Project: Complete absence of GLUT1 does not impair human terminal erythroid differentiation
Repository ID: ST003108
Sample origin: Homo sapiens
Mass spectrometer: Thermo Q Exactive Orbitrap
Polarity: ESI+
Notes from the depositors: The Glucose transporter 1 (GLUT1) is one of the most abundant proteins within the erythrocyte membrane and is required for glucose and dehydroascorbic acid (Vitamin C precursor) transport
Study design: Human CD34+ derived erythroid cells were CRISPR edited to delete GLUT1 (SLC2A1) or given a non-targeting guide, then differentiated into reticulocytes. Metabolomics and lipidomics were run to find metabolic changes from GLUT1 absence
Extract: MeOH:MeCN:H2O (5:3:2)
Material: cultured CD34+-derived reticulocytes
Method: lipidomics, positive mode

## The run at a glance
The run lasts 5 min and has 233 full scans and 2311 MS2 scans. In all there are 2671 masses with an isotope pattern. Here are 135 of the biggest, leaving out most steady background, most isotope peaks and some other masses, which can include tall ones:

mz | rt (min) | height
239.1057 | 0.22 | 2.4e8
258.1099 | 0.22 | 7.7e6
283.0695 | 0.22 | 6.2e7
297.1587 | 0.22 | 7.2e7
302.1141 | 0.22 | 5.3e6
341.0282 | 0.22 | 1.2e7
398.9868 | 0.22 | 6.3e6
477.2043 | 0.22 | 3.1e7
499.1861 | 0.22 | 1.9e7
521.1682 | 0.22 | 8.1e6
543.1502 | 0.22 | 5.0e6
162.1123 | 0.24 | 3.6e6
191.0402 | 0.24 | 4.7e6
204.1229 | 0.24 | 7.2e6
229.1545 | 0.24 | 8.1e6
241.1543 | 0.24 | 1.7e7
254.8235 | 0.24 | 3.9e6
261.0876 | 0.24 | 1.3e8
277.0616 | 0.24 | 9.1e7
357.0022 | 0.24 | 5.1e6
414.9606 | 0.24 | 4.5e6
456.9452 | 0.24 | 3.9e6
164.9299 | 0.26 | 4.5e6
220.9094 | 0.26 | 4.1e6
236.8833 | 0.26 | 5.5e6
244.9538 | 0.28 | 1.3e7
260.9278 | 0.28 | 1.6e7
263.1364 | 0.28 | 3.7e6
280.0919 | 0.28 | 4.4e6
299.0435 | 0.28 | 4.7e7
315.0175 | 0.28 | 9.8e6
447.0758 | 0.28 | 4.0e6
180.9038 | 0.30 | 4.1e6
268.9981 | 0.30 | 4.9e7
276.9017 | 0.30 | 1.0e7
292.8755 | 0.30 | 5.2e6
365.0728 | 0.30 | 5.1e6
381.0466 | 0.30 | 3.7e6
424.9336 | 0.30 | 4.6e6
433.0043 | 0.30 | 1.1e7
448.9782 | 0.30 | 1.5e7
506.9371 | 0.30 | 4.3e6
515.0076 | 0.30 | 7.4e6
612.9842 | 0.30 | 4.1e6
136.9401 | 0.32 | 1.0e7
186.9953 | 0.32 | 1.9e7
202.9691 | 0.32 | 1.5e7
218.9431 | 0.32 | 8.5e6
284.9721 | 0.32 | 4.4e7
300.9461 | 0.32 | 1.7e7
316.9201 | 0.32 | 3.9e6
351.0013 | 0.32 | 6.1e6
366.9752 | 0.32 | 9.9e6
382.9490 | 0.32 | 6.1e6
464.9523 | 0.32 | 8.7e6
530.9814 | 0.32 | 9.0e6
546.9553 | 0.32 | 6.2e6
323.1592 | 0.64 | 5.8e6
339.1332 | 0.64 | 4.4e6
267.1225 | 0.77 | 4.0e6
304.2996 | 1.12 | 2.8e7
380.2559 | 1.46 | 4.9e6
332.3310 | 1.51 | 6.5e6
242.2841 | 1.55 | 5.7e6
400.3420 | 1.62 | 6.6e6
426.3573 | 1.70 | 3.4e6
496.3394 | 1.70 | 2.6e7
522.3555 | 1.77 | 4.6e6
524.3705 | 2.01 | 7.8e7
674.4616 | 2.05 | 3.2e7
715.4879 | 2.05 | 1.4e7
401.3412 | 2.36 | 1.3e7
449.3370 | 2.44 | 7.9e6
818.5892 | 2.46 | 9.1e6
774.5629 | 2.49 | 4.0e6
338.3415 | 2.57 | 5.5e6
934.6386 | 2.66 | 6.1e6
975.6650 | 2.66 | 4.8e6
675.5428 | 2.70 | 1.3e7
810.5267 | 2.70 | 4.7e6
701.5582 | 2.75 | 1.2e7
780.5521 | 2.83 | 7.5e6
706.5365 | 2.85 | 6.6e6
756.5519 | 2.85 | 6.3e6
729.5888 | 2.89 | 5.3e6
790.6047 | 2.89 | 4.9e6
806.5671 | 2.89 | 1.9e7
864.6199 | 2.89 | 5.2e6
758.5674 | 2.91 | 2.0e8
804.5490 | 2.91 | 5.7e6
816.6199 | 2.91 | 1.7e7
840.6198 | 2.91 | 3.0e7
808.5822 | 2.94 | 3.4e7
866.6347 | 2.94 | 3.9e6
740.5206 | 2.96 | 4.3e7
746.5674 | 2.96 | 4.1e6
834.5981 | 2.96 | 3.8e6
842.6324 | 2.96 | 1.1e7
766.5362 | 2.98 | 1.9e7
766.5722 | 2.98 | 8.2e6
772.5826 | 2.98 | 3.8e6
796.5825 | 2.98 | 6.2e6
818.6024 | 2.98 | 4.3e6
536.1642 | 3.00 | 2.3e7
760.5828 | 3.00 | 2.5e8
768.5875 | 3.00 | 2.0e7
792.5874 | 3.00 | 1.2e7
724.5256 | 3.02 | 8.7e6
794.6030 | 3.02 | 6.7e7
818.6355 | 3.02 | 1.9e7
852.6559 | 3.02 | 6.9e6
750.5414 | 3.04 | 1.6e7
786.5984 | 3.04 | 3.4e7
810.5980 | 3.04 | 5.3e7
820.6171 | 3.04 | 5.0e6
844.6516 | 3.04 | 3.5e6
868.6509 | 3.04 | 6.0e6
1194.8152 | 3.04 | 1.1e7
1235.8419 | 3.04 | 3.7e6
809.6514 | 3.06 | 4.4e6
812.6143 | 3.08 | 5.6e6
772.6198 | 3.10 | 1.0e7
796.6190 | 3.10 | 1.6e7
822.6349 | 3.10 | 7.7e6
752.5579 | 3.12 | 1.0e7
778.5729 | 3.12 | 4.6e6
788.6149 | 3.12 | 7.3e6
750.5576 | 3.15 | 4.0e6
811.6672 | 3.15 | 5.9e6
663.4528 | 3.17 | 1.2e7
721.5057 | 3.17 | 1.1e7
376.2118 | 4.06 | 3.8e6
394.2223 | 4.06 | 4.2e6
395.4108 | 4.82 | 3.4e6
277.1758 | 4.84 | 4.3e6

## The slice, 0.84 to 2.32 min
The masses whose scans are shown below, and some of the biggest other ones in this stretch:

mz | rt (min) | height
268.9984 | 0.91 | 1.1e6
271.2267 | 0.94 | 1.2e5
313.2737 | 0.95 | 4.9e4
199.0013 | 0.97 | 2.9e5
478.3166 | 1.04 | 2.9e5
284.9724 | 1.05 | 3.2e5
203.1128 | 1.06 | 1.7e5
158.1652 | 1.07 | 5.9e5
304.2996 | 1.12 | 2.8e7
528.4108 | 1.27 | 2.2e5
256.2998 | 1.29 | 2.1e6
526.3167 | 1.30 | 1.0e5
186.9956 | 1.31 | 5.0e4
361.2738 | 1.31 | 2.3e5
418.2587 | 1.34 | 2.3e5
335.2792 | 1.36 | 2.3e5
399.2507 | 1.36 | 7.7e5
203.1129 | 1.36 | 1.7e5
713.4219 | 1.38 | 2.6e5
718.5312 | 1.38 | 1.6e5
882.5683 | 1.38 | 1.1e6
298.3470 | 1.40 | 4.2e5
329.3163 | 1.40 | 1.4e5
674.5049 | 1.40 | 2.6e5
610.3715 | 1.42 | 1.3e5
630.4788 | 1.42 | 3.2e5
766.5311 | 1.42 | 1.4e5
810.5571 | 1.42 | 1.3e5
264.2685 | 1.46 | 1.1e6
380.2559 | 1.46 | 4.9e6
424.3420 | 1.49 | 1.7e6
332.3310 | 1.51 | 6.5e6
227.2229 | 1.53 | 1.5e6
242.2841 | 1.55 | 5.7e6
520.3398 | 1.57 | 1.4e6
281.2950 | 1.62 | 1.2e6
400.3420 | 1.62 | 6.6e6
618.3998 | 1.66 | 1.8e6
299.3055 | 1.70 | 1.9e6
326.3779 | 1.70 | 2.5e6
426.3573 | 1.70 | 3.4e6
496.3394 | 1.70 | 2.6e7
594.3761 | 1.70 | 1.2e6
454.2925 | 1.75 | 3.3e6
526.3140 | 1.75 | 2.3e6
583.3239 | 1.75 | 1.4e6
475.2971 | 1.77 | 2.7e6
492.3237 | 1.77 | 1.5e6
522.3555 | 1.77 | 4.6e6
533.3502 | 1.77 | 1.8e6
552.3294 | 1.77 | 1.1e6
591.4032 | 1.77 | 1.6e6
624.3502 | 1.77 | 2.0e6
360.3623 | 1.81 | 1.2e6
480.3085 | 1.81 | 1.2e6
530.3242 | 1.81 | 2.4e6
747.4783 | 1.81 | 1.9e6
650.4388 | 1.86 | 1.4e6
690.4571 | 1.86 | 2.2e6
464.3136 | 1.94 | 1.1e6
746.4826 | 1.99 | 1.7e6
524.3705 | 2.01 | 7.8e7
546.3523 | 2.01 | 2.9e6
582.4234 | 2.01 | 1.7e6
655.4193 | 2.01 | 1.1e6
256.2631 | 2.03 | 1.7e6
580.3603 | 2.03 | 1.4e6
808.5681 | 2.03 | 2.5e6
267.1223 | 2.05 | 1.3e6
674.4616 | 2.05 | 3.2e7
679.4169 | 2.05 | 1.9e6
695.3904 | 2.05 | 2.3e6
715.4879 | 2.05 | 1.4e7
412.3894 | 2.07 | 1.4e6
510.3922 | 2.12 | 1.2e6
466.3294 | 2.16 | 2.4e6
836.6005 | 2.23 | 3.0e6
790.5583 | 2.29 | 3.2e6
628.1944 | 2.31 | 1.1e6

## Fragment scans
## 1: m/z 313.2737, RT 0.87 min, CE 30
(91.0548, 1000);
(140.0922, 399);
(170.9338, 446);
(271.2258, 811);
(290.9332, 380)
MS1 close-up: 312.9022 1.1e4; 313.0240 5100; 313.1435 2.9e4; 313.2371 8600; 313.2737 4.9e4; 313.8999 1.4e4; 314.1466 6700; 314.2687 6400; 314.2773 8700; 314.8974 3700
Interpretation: Tentative composition C19H37O3+. The spectrum may be mixed.

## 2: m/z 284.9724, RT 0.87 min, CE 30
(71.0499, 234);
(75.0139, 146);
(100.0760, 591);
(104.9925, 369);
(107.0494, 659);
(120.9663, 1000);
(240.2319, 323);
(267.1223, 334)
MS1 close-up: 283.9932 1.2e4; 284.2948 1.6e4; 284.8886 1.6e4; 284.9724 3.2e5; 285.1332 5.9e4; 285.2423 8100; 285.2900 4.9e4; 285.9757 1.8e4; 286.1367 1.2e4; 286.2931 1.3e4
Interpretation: Probably not a sample metabolite as such: salt cluster ion, C6H9O6Na3K+. Estimated probability 0.94.

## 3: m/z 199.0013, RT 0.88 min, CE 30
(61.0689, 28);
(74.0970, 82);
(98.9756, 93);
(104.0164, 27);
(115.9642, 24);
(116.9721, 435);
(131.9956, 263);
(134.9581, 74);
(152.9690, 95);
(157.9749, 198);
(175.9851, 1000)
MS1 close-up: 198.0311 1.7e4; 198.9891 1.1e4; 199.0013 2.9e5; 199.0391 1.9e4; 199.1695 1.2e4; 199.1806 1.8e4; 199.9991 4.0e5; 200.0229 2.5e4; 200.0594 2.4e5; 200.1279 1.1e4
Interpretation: Reads as inorganic or metal-containing ion. Estimated probability 0.80.

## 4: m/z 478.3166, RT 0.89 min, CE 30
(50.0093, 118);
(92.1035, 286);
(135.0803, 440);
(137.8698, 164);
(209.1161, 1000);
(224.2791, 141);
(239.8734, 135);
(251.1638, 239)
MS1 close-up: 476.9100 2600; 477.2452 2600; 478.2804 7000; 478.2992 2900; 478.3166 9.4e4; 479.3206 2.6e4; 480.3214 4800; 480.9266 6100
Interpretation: Tentative composition C27H44NO6+. A better scan would help confirm this.

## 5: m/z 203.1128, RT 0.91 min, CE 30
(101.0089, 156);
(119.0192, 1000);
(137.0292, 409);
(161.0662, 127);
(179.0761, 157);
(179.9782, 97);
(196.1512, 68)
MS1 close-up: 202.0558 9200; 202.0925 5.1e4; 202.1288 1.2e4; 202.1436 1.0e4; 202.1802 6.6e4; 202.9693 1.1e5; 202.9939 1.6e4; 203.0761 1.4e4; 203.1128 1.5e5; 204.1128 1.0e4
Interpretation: Probably not a sample metabolite as such: magnesium adduct ion, MgC8H19O4+. Estimated probability 0.80. The spectrum may be mixed.

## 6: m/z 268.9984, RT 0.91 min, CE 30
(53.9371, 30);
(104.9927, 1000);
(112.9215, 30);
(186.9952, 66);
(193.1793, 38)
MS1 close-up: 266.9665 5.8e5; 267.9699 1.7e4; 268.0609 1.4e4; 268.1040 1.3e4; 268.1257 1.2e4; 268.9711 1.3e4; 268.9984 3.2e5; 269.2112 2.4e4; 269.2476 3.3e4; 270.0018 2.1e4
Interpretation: Probably not a sample metabolite as such: salt cluster ion, C6H9O6Na4+. A better scan would help confirm this. Estimated probability 0.95.

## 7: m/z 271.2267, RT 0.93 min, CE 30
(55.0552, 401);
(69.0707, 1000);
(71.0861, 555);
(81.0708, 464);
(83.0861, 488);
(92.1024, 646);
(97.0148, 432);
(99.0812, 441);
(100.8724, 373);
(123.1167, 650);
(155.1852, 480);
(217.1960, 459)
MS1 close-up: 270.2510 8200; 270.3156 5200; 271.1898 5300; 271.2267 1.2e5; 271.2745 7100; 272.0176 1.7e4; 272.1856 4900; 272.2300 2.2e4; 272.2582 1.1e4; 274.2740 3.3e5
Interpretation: Composition C16H31O3+; not identified further. Estimated probability 0.92.
Annotated peaks: 217.1960 = C16H25+; 123.1167 = C9H15+; 99.0812 = C6H11O+; 83.0861 = C6H11+; 81.0708 = C6H9+; 71.0861 = C5H11+; 69.0707 = C5H9+; 55.0552 = C4H7+

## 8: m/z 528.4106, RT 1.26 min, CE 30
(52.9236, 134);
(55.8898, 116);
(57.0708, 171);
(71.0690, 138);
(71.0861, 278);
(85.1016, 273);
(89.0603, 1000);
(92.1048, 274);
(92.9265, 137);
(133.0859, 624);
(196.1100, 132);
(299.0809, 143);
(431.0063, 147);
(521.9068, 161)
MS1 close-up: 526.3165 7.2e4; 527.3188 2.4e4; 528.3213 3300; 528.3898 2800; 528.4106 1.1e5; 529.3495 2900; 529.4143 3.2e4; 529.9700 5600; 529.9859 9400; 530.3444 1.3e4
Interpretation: Ion C26H58NO9+, likely [M+NH4]+ of C26H54O9; structure open. Estimated probability 0.93. Likely class: Organooxygen compounds.
Annotated peaks: 196.1100 = C11H16O3+•; 133.0859 = C6H13O3+; 89.0603 = C4H9O2+; 85.1016 = C6H13+; 71.0861 = C5H11+; 57.0708 = C4H9+
Chance of each structure for C26H54O9 [M+NH4]+: CCCCCCCCCCOCCOCCOCCOCCOCCOCCOCCOCCO 0.51; something else 0.49

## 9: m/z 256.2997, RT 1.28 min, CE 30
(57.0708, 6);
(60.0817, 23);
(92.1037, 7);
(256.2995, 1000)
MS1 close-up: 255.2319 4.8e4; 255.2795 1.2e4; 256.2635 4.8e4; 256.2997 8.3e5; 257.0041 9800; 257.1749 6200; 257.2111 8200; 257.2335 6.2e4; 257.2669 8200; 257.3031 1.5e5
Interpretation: Composition C17H38N+; not identified further. Estimated probability 1.00. Likely class: Organonitrogen compounds.
Annotated peaks: 256.2995 = C17H38N+ (precursor); 60.0817 = C3H10N+; 57.0708 = C4H9+

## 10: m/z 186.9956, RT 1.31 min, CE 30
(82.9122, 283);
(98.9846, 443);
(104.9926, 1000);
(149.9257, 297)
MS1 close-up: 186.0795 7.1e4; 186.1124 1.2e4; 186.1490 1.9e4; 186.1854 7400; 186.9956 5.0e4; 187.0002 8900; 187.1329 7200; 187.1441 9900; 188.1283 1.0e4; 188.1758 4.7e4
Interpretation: Reads as inorganic or metal-containing ion. Estimated probability 0.65. The spectrum may be mixed.

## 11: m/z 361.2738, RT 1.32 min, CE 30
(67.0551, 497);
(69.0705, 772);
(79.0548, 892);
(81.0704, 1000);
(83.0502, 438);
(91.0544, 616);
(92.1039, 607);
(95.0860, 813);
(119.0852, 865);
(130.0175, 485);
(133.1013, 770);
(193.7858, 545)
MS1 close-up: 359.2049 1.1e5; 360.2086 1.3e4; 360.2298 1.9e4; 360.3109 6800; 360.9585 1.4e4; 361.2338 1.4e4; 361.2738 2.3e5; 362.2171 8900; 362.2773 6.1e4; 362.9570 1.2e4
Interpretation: Ion C23H37O3+, likely [M+H]+ of C23H36O3; structure open. Estimated probability 0.91. Likely class: Fatty Acyls.
Annotated peaks: 133.1013 = C10H13+; 119.0852 = C9H11+; 95.0860 = C7H11+; 91.0544 = C7H7+; 83.0502 = C5H7O+; 81.0704 = C6H9+; 79.0548 = C6H7+; 69.0705 = C5H9+; 67.0551 = C5H7+
Chance of each structure: Drostanolone propionate, CCC(=O)OC1CCC2C3CCC4CC(=O)C(C)CC4(C)C3CCC12C as [M+H]+ 0.41; O-Arachidonoyl Glycidol, CCCCCC=CCC=CCC=CCC=CCCCC(=O)OCC1CO1 as [M+H]+ 0.08; C=CCCCCC=CC#CCCCCCCCCC1CC(CO)OC1=O as [M+H]+ 0.07; Meteneprost, C=C1CC(O)C(C=CC(O)C(C)(C)CCCC)C1CC=CCCCC(=O)O as [M+H-H2O]+ 0.06; propanoyl (5Z,8Z,11Z,14Z)-icosa-5,8,11,14-tetraenoate, CCCCCC=CCC=CCC=CCC=CCCCC(=O)OC(=O)CC as [M+H]+ 0.03; something else 0.35

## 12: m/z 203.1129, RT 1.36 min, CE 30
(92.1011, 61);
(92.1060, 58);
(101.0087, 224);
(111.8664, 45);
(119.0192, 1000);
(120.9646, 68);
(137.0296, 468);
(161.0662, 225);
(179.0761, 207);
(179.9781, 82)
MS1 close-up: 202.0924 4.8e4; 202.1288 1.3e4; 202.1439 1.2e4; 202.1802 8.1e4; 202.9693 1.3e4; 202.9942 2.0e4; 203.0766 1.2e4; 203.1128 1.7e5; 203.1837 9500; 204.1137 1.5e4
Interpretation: Probably not a sample metabolite as such: magnesium adduct ion, MgC8H19O4+. Estimated probability 0.80.

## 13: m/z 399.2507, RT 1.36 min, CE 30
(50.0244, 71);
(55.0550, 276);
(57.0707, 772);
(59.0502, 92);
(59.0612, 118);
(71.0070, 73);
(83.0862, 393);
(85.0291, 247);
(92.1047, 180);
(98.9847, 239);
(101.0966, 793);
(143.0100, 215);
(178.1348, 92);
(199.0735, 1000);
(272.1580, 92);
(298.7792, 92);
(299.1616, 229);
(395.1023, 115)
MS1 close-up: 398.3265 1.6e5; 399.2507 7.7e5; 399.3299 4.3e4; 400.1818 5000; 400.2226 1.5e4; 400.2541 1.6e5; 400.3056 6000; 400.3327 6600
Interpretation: [M+H]+ of C18H39O7P: Tri(butoxyethyl)phosphate, CCCCOCCOP(=O)(OCCOCCCC)OCCOCCCC. Estimated probability 0.94. Likely class: Organic phosphoric acids and derivatives.
Annotated peaks: 199.0735 = C6H16O5P+; 143.0100 = C2H8O5P+; 101.0966 = C6H13O+; 98.9847 = H4O4P+; 85.0291 = C4H5O2+; 83.0862 = C6H11+; 59.0502 = C3H7O+; 57.0707 = C4H9+; 55.0550 = C4H7+
Chance of each structure for C18H39O7P [M+H]+: Tri(butoxyethyl)phosphate, CCCCOCCOP(=O)(OCCOCCCC)OCCOCCCC 0.94; something else 0.06

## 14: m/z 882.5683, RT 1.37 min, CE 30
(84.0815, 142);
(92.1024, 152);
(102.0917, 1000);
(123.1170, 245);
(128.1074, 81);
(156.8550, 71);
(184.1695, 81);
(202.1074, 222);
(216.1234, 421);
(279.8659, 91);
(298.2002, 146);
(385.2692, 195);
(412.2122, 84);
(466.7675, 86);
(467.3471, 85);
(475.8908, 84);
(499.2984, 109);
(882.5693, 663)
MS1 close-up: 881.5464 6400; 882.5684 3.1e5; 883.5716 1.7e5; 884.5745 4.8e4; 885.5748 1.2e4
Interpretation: No formula scored well. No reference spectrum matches.

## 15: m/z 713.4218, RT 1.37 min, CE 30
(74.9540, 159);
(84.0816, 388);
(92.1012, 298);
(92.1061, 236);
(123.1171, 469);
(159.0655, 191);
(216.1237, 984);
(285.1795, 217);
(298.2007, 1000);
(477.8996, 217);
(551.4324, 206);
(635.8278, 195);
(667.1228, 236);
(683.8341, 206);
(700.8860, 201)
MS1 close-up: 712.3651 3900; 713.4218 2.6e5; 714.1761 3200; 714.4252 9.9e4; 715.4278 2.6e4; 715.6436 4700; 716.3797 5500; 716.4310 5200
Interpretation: No formula scored well. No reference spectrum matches.

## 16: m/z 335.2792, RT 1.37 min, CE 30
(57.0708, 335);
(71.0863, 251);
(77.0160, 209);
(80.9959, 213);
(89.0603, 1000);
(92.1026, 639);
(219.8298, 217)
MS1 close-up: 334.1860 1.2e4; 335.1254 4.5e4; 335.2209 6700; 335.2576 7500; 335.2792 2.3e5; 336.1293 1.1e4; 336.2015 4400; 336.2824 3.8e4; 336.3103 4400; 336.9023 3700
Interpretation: Ion C18H39O5+, likely [M+H]+ of C18H38O5; structure open. Estimated probability 0.83.
Annotated peaks: 71.0863 = C5H11+; 57.0708 = C4H9+
Chance of each structure for C18H38O5 [M+H]+: 2-[2-[2-(2-decoxyethoxy)ethoxy]ethoxy]ethanol, CCCCCCCCCCOCCOCCOCCOCCO 0.46; 2-[2-(2-dodecylperoxyethoxy)ethoxy]ethanol, CCCCCCCCCCCCOOCCOCCOCCO 0.11; something else 0.43

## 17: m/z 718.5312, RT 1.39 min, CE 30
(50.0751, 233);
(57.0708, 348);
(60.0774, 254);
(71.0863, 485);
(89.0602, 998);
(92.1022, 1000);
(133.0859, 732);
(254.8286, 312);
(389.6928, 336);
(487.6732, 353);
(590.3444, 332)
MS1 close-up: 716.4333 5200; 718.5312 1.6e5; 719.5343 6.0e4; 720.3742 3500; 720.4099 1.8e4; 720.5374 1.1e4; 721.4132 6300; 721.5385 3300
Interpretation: Ion C35H76NO13+, likely [M+NH4]+ of C35H72O13; structure open. Some main peaks are unassigned, so the spectrum may be mixed.

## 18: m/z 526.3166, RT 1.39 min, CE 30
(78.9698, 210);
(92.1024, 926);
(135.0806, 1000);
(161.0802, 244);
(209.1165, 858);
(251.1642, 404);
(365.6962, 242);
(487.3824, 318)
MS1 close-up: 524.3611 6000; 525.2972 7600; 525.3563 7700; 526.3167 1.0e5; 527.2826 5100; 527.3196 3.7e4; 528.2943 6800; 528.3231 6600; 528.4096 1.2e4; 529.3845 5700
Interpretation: Composition C31H44NO6+; not identified further. A better scan would help confirm this.

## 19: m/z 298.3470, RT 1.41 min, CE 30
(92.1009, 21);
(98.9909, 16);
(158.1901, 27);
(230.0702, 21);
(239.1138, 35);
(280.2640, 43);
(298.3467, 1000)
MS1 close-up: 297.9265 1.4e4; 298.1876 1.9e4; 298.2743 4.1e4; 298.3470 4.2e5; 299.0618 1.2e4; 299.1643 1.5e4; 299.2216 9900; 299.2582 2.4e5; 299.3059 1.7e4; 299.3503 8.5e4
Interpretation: Tentative composition C20H44N+.

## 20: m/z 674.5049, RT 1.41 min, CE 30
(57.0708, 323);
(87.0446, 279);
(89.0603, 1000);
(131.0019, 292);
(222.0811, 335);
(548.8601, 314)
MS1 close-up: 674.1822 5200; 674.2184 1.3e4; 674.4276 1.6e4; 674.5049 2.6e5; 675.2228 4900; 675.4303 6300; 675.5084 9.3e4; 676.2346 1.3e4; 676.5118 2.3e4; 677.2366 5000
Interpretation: Tentative composition C33H72NO12+. Estimated probability 0.57.
Annotated peaks: 89.0603 = C4H9O2+; 87.0446 = C4H7O2+; 57.0708 = C4H9+
Chance of each structure for C33H68O12 [M+NH4]+: CCCCCCCCCCCOCCOCCOCCOCCOCCOCCOCCOCCOCCOCCOCCO 0.11; something else 0.89

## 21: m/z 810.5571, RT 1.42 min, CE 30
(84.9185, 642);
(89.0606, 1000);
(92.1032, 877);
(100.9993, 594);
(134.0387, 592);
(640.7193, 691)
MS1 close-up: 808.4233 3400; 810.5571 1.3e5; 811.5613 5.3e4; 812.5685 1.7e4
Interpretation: Composition C41H80NO14+; not identified further. A better scan would help confirm this. Some main peaks are unassigned, so the spectrum may be mixed.

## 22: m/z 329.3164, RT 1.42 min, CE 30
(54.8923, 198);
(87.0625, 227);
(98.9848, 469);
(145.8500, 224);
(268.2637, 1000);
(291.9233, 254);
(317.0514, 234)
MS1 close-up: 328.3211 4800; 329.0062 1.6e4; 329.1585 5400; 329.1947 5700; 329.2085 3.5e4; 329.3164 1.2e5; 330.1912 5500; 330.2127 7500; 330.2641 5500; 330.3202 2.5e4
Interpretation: Tentative composition C19H41N2O2+. Some main peaks are unassigned, so the spectrum may be mixed.

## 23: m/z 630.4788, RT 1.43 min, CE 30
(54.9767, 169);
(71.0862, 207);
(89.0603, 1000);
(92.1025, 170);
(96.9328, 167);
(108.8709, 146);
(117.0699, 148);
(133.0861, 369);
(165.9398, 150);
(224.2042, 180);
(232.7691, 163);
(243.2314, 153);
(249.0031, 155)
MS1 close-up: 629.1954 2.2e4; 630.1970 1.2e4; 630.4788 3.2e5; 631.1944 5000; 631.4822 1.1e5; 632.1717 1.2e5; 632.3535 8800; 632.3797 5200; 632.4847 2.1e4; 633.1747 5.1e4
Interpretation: Ion C31H68NO11+, likely [M+NH4]+ of C31H64O11; structure open. Estimated probability 0.81.
Annotated peaks: 133.0861 = C6H13O3+; 117.0699 = C9H9+; 89.0603 = C4H9O2+; 71.0862 = C5H11+
Chance of each structure for C31H64O11 [M+NH4]+: CCCCCCCCCCCOCCOCCOCCOCCOCCOCCOCCOCCOCCOCCO 0.43; CCCCCCOCCOCCOCCOCCOCCOCCOCCOCCOCCOCCOCCCCC 0.08; CCCCCC(CCCCC)OCCOCCOCCOCCOCCOCCOCCOCCOCCOCCO 0.03; something else 0.46

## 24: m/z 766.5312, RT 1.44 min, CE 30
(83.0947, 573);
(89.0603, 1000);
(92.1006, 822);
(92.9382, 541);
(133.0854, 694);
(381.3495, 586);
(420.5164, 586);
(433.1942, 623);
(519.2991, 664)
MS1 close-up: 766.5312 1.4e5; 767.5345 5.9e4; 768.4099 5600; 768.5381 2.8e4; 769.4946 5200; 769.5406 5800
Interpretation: Tentative composition C39H76NO13+.

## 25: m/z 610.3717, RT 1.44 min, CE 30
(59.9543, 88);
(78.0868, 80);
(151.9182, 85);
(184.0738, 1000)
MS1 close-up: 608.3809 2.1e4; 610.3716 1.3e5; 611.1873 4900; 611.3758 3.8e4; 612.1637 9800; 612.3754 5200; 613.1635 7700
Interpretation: Tentatively the lipid PC 21:1;O2 (C29H56NO10P, [M+H]+). Estimated probability 0.51.
Annotated peaks: 184.0738 = C5H15NO4P+

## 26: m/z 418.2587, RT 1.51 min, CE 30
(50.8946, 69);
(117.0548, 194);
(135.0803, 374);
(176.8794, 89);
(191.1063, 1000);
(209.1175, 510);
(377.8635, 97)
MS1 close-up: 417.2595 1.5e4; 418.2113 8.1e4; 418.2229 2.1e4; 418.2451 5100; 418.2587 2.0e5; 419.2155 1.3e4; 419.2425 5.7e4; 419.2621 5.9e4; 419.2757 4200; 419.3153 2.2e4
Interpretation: Tentative composition C24H36NO5+. Another ion of the same compound would help confirm this. Estimated probability 0.82.
Annotated peaks: 209.1175 = C12H17O3+; 135.0803 = C9H11O+; 117.0548 = C5H9O3+

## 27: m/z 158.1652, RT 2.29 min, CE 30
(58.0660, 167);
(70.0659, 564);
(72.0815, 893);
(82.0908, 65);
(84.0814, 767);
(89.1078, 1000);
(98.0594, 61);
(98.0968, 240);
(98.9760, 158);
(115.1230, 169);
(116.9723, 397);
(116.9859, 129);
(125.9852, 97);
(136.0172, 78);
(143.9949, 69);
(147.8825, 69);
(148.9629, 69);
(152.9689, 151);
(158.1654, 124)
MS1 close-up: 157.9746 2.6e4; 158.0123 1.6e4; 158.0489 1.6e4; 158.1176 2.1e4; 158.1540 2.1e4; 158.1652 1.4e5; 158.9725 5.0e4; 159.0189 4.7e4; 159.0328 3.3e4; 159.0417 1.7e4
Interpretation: Ion C8H20N3+, likely [M+H]+ of C8H19N3; structure open. Estimated probability 0.91.
Annotated peaks: 158.1654 = C8H20N3+ (precursor); 115.1230 = C6H15N2+; 98.0968 = C6H12N+; 89.1078 = C4H13N2+; 84.0814 = C5H10N+; 72.0815 = C4H10N+; 70.0659 = C4H8N+; 58.0660 = C3H8N+
Chance of each structure for C8H19N3 [M+H]+: N'-[3-(aziridin-1-yl)propyl]propane-1,3-diamine, NCCCNCCCN1CC1 0.20; NCC=CCNCCCCN (in silico) 0.12; something else 0.68

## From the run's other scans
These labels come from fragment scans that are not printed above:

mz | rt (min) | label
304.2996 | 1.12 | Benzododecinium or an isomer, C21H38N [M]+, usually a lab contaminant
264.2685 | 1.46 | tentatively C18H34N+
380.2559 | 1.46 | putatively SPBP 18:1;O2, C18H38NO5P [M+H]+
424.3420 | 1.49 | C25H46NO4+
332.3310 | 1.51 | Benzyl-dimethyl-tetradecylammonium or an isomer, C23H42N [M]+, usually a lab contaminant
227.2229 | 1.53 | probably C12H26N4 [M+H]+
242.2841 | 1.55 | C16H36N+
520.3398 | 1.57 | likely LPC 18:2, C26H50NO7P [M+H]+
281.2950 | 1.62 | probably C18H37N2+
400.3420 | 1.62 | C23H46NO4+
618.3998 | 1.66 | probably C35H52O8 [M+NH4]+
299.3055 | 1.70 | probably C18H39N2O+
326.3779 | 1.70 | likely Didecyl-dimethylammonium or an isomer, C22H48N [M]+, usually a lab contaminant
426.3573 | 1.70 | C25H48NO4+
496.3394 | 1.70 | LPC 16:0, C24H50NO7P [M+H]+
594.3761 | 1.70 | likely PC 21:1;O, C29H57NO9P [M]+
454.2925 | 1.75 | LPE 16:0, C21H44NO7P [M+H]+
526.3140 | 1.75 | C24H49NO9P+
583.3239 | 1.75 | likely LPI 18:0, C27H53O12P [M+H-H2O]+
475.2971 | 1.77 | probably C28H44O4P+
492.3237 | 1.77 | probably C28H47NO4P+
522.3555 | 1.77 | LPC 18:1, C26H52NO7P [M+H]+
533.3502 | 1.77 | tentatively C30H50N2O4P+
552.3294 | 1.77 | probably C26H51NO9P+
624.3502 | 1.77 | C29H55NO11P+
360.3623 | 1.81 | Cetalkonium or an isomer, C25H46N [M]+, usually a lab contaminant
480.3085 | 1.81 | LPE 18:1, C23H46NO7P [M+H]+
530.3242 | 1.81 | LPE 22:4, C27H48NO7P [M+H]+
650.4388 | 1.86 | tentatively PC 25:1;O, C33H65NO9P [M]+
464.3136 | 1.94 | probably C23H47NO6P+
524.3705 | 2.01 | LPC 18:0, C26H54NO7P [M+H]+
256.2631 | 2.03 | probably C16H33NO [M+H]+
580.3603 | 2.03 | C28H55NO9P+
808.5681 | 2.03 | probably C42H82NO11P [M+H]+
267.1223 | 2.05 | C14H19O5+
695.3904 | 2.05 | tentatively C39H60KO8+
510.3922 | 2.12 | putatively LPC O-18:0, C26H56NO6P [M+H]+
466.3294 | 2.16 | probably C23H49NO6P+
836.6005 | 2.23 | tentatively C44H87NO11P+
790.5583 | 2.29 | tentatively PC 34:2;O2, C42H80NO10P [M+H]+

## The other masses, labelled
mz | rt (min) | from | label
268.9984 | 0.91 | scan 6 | probably a salt cluster ion
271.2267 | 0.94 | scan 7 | C16H31O3+
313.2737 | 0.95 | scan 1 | tentatively C19H37O3+ (the spectrum may be mixed)
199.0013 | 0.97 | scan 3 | probably an inorganic or metal-containing ion
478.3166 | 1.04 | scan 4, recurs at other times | tentatively C27H44NO6+ (perhaps background, or a peak's tail)
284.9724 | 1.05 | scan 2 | probably a salt cluster ion
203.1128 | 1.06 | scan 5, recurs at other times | probably a magnesium adduct ion (perhaps background, or a peak's tail)
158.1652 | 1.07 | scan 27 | probably C8H19N3 [M+H]+
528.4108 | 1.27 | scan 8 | probably C26H54O9 [M+NH4]+, in a PEG-type series, so probably a contaminant
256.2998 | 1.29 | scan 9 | C17H38N+
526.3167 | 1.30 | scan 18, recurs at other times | probably C31H44NO6+ (perhaps background, or a peak's tail)
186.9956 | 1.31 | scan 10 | probably an inorganic or metal-containing ion
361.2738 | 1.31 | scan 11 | probably C23H36O3 [M+H]+
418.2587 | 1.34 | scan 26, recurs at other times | tentatively C24H36NO5+ (perhaps background, or a peak's tail)
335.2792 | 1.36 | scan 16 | probably C18H38O5 [M+H]+
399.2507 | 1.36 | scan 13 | Tri(butoxyethyl)phosphate, C18H39O7P [M+H]+, usually a lab contaminant
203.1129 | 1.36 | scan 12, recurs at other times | probably a magnesium adduct ion (perhaps background, or a peak's tail)
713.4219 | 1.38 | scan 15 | unknown
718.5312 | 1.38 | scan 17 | probably C35H72O13 [M+NH4]+ (the spectrum may be mixed)
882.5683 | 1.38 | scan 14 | unknown
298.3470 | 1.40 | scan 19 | tentatively C20H44N+
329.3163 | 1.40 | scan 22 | tentatively C19H41N2O2+ (the spectrum may be mixed)
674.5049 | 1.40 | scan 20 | tentatively C33H72NO12+, in a PEG-type series, so probably a contaminant
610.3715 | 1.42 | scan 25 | tentatively PC 21:1;O2, C29H56NO10P [M+H]+
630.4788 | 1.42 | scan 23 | probably C31H64O11 [M+NH4]+, in a PEG-type series, so probably a contaminant
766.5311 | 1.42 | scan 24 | tentatively C39H76NO13+
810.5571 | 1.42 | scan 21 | probably C41H80NO14+ (the spectrum may be mixed)
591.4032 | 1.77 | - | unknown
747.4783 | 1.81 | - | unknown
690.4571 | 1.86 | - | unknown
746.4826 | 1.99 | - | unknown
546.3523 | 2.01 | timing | probably [M+Na]+ of the molecule that gives 524.3705 (LPC 18:0)
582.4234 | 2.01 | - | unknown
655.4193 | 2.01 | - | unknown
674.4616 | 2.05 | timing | probably [M+NH4]+ of the molecule that gives 695.3904 (tentatively C39H60O8)
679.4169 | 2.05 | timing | probably [M+Na]+ of the molecule that gives 695.3904 (tentatively C39H60O8)
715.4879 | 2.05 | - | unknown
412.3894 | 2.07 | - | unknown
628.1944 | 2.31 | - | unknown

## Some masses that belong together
- At 2.01 min, 2 masses probably come from one molecule, LPC 18:0 (C26H54NO7P): 524.3705 [M+H]+ and 546.3523 [M+Na]+.
- At 2.05 min, 3 masses probably come from one molecule, C39H60O8: 695.3904 [M+K]+, 679.4169 [M+Na]+ and 674.4616 [M+NH4]+.